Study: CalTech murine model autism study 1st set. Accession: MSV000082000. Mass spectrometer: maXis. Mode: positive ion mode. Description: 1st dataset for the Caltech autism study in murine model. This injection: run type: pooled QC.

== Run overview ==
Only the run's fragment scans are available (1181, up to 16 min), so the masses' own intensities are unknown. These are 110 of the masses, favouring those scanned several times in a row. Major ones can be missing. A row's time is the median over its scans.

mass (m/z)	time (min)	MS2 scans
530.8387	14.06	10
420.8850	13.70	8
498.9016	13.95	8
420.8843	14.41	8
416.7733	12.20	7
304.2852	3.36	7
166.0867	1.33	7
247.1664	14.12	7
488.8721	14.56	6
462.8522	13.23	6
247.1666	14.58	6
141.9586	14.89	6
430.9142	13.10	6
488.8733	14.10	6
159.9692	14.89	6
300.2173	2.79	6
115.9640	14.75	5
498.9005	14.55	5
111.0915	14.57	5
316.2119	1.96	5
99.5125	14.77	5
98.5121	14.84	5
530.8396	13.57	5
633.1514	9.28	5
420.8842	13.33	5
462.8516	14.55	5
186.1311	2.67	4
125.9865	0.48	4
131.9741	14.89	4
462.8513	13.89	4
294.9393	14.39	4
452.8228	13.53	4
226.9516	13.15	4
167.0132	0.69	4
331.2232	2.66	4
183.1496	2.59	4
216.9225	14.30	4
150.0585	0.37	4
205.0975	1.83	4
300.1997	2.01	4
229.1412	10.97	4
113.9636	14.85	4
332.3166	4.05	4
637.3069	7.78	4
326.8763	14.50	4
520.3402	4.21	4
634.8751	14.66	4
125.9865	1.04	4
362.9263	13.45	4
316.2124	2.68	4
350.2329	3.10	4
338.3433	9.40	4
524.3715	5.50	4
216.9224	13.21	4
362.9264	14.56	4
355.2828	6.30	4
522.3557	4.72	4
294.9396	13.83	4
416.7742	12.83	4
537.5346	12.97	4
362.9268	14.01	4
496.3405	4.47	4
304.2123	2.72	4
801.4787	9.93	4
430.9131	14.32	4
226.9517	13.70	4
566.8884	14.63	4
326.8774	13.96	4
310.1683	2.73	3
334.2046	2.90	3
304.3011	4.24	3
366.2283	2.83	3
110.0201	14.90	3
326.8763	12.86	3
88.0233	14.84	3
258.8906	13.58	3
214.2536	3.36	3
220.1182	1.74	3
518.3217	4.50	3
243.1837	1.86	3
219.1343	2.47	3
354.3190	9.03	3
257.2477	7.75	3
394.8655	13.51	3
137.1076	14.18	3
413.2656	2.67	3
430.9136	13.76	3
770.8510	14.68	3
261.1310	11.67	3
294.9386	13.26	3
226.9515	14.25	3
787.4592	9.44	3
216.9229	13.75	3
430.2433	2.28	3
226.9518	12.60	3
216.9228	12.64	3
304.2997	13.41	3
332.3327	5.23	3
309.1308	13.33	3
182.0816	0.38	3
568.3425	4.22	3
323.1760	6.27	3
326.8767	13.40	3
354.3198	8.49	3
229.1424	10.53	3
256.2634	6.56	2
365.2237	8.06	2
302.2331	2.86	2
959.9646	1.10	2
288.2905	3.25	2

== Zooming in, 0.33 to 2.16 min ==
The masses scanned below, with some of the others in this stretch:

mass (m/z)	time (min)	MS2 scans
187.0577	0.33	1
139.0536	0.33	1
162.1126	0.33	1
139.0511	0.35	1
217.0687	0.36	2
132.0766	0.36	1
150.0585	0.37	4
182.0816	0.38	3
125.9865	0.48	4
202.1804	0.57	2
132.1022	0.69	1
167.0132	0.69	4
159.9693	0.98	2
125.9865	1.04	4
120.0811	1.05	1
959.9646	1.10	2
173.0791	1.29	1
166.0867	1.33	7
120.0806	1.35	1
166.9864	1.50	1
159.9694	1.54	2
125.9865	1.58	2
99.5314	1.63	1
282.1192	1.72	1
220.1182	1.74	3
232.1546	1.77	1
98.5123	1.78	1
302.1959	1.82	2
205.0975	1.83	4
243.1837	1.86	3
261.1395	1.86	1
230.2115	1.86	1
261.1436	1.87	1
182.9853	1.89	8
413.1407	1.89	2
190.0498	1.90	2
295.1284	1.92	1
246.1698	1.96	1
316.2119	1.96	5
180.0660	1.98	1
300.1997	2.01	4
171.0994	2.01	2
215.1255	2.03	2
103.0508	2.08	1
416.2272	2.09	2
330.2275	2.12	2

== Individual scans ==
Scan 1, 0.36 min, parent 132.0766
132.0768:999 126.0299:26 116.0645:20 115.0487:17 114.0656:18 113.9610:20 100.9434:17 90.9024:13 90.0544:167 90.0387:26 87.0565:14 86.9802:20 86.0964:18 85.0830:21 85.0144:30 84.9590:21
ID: Likely formula C4H9N3O2 ([M+H]+, ion C4H10N3O2+). Estimated probability 0.97. Likely class: Carboxylic acids and derivatives.
Chance of each structure for C4H9N3O2 [M+H]+:
Creatine, CN(CC(=O)O)C(=N)N (43%)
other (57%)
Peak formulas, by exact mass:
90.0544: C3H8NO2+ loss of CH2N2
114.0656: C4H8N3O+ loss of H2O
115.0487: C4H7N2O2+ loss of NH3
132.0768: precursor

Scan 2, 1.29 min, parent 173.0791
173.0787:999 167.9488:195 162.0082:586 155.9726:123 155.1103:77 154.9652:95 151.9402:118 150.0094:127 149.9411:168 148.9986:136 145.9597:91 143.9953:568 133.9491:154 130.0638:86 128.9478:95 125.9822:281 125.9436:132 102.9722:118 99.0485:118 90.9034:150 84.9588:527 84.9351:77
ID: Best ion formula, uncertain: C8H13O4+. May be an in-source fragment. Much of the strong signal is not assigned to this ion.

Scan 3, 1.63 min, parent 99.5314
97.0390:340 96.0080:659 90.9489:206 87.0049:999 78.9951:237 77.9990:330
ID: No confident formula. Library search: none.

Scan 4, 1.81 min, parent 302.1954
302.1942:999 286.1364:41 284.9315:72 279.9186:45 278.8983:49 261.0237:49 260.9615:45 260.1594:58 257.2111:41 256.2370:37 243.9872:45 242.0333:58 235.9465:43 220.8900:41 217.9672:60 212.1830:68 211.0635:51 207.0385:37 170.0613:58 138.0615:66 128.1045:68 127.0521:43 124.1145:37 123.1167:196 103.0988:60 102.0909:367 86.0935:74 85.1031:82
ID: Best ion formula, uncertain: C15H28NO5+.

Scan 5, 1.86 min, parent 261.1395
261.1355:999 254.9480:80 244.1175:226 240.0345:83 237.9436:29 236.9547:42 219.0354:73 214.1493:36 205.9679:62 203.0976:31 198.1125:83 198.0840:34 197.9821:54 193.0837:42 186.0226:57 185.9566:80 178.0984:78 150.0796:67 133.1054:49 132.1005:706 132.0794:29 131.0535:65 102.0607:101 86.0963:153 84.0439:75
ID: No confident formula. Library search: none.

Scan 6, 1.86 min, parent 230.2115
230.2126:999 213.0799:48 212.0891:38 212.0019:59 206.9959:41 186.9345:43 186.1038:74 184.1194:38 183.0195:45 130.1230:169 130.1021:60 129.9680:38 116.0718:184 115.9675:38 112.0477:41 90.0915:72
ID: No confident formula. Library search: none.

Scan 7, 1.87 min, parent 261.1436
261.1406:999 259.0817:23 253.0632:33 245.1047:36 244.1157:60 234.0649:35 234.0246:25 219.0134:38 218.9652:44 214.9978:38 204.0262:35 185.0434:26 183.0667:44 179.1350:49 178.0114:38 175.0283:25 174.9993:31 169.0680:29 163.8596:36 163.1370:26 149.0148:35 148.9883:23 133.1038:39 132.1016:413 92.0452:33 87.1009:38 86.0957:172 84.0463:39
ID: Mass differences fit NH3 to 244.1157, C5H7NO3 to 132.1016. Tentative formulas, best first: C11H21N2O5+ 0.40. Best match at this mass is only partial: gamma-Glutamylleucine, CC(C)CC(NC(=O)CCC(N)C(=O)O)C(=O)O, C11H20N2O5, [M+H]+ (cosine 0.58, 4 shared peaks).

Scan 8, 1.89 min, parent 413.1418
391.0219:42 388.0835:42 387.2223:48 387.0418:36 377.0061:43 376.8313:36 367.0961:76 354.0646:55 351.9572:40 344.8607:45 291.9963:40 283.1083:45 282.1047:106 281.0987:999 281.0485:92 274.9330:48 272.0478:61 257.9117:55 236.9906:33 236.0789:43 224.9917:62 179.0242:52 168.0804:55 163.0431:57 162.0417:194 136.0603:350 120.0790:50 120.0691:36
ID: Likely N6-Threonylcarbamoyladenosine, CC(O)C(NC(=O)Nc1ncnc2c1ncn2C1OC(CO)C(O)C1O)C(=O)O or a close isomer (C15H20N6O8, [M+H]+). Estimated probability 0.75.
Chance of each structure for C15H20N6O8 [M+H]+:
N6-Threonylcarbamoyladenosine, CC(O)C(NC(=O)Nc1ncnc2c1ncn2C1OC(CO)C(O)C1O)C(=O)O (43%)
CC(O)C(NC(=O)Nc1ncnc2c1ncn2C1(CO)OCC(O)C1O)C(=O)O (10%)
CC(O)C(NC(=O)Nc1ncnc2c1ncn2C1(O)COC(CO)C1O)C(=O)O (6%)
other (41%)
Peak formulas, by exact mass:
162.0417: C8H6N2O2+•
168.0804: C12H10N+
281.0987: C10H13N6O4+
354.0646: C12H12N5O8+ loss of C3H9N
367.0961: C13H15N6O7+ loss of C2H6O

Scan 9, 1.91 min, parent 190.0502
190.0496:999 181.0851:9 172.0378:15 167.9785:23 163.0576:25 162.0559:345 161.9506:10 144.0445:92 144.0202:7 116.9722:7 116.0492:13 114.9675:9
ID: Composition C10H8NO3+; not identified further. A better scan would help confirm this.

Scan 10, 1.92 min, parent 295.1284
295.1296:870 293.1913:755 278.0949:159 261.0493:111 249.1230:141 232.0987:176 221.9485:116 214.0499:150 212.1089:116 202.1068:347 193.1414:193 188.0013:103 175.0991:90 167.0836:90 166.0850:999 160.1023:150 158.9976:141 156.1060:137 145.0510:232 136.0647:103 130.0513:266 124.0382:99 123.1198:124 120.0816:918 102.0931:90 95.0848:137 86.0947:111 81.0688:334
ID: Tentatively Glutamylphenylalanine, NC(CCC(=O)NC(Cc1ccccc1)C(=O)O)C(=O)O (C14H18N2O5, [M+H]+).

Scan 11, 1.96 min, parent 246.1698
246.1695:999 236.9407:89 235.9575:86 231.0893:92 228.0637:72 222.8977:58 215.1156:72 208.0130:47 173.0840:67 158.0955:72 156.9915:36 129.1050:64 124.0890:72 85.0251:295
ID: Composition C12H24NO4+; not identified further. A better scan would help confirm this.

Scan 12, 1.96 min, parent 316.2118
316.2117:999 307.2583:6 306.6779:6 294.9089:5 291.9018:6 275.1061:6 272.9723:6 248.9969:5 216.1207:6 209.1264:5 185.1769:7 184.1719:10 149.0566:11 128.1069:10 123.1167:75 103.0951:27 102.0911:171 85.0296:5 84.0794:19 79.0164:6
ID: Likely formula C16H29NO5 ([M+H]+, ion C16H30NO5+). Estimated probability 0.88.
Chance of each structure for C16H29NO5 [M+H]+:
COC(=O)CCC(=O)OCCN1C(C)(C)CC(O)CC1(C)C (11%)
CC1(C)CC(OC(=O)CCCC(=O)O)CC(C)(C)N1CCO (in silico) (3%)
COC(=O)CCC(=O)OC1CC(C)(C)N(CCO)C(C)(C)C1 (in silico) (3%)
other (83%)
Peak formulas, by exact mass:
84.0794: C5H10N+
102.0911: C5H12NO+
123.1167: C9H15+
128.1069: C7H14NO+
316.2117: precursor

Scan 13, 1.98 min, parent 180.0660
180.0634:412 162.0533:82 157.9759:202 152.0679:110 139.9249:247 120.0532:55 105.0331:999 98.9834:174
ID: Composition C9H10NO3+; not identified further. A better scan would help confirm this. Estimated probability 0.92.
Peak formulas, by exact mass:
105.0331: C7H5O+ loss of C2H5NO2
162.0533: C9H8NO2+ loss of H2O
180.0634: precursor

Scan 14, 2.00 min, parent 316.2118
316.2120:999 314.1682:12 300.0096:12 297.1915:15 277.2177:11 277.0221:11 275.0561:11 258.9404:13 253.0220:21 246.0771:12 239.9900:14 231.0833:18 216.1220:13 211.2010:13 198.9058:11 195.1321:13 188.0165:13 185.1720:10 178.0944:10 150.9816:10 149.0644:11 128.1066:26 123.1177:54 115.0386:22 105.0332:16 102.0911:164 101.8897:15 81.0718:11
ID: Best ion formula, uncertain: C16H30NO5+. A better scan would help confirm this. Estimated probability 0.73.
Chance of each structure for C16H29NO5 [M+H]+:
COC(=O)CCC(=O)OCCN1C(C)(C)CC(O)CC1(C)C (24%)
C=C(CC(=O)OC)OOCCN1C(C)(C)CC(O)CC1(C)C (9%)
other (67%)
Peak formulas, by exact mass:
102.0911: C5H12NO+
105.0332: C7H5O+
115.0386: C5H7O3+
128.1066: C7H14NO+
216.1220: C10H18NO4+
316.2120: precursor

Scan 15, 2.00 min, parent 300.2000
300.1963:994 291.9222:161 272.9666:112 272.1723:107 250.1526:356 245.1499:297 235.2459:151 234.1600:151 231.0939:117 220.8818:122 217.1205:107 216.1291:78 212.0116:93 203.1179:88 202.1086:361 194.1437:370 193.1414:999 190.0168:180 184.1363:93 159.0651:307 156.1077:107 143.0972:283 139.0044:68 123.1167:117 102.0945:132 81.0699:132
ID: No confident formula. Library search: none.

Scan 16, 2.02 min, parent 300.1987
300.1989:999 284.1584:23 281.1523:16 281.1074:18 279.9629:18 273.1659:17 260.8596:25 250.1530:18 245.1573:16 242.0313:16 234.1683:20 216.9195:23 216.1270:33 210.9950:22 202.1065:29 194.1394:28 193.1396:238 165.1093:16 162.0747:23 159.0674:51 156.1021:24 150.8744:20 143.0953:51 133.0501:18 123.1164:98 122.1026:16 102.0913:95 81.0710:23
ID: No confident formula. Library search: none.

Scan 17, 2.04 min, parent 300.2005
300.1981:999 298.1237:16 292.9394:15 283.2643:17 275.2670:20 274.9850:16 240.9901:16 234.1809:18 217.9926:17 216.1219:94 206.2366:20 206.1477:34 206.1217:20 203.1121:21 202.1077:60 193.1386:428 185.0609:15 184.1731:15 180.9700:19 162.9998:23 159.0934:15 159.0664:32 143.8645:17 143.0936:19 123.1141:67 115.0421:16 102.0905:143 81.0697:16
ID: Best ion formula, uncertain: C12H30NO7+. The call may need more than this one scan.

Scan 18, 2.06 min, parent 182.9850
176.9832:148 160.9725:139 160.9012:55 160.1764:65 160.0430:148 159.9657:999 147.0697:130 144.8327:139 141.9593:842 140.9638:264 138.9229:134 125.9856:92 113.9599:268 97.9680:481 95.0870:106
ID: Likely inorganic or metal-containing ion. Estimated probability 0.80.

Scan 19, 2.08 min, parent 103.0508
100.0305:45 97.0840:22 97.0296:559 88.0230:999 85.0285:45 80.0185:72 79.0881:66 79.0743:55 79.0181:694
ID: Best ion formula, uncertain: C3H7N2O2+. A better scan would help confirm this. Much of the strong signal is not assigned to this ion.

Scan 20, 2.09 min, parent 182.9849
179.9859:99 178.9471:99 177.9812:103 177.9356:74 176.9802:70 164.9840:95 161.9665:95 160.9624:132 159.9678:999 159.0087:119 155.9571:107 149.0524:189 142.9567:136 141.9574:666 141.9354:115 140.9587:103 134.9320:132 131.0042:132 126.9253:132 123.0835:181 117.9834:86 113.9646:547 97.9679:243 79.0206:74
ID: Likely inorganic or metal-containing ion. A better scan would help confirm this. Estimated probability 0.78.

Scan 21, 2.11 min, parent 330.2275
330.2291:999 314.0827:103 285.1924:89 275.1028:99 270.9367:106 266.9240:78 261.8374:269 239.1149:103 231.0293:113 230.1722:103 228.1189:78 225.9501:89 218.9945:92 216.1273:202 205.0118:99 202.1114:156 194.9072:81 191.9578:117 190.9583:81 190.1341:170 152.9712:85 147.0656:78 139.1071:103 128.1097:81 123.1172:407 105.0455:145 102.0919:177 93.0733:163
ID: No confident formula. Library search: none.

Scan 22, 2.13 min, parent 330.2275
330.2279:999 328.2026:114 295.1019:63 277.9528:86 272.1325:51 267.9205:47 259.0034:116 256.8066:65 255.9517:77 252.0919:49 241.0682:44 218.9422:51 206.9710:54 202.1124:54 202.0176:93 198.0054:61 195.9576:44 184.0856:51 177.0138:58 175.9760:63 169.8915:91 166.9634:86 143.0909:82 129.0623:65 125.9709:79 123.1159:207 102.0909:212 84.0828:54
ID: Best ion formula, uncertain: C17H32NO5+.

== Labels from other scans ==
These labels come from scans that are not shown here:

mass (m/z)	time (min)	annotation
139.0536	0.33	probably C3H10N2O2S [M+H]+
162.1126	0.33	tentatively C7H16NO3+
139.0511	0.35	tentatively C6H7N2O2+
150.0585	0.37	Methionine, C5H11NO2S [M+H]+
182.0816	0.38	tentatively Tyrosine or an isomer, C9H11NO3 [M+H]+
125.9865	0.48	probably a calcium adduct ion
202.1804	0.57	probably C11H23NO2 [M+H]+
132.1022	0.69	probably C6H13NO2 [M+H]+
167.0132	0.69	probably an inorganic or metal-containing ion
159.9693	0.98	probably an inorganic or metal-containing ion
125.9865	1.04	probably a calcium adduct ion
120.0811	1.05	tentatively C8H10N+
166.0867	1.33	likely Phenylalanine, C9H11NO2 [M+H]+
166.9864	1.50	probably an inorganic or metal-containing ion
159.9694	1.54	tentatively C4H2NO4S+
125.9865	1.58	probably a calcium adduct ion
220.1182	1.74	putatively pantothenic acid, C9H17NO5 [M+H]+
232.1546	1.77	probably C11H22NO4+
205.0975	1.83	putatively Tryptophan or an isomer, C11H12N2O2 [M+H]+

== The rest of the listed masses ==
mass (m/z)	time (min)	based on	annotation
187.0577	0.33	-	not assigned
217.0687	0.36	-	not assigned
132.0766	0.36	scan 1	probably C4H9N3O2 [M+H]+
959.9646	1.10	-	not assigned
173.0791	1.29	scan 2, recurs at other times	tentatively C8H13O4+ (the spectrum may be mixed) (perhaps background, or a peak's tail)
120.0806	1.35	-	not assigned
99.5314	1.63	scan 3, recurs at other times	not assigned (perhaps background, or a peak's tail)
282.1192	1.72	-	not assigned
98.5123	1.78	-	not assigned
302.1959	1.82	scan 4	tentatively C15H28NO5+
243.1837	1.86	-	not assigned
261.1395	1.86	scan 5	not assigned
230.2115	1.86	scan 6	not assigned
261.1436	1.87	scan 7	not assigned
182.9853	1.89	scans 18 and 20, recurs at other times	probably an inorganic or metal-containing ion (perhaps background, or a peak's tail)
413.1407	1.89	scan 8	likely N6-Threonylcarbamoyladenosine or an isomer, C15H20N6O8 [M+H]+
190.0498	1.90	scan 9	probably C10H8NO3+
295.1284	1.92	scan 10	tentatively Glutamylphenylalanine, C14H18N2O5 [M+H]+
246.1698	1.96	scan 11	probably C12H24NO4+
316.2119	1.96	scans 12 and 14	probably C16H29NO5 [M+H]+
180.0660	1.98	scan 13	probably C9H10NO3+
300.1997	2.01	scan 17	tentatively C12H30NO7+
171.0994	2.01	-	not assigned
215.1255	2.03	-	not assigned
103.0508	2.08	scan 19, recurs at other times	tentatively C3H7N2O2+ (the spectrum may be mixed) (perhaps background, or a peak's tail)
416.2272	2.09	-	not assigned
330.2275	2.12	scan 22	tentatively C17H32NO5+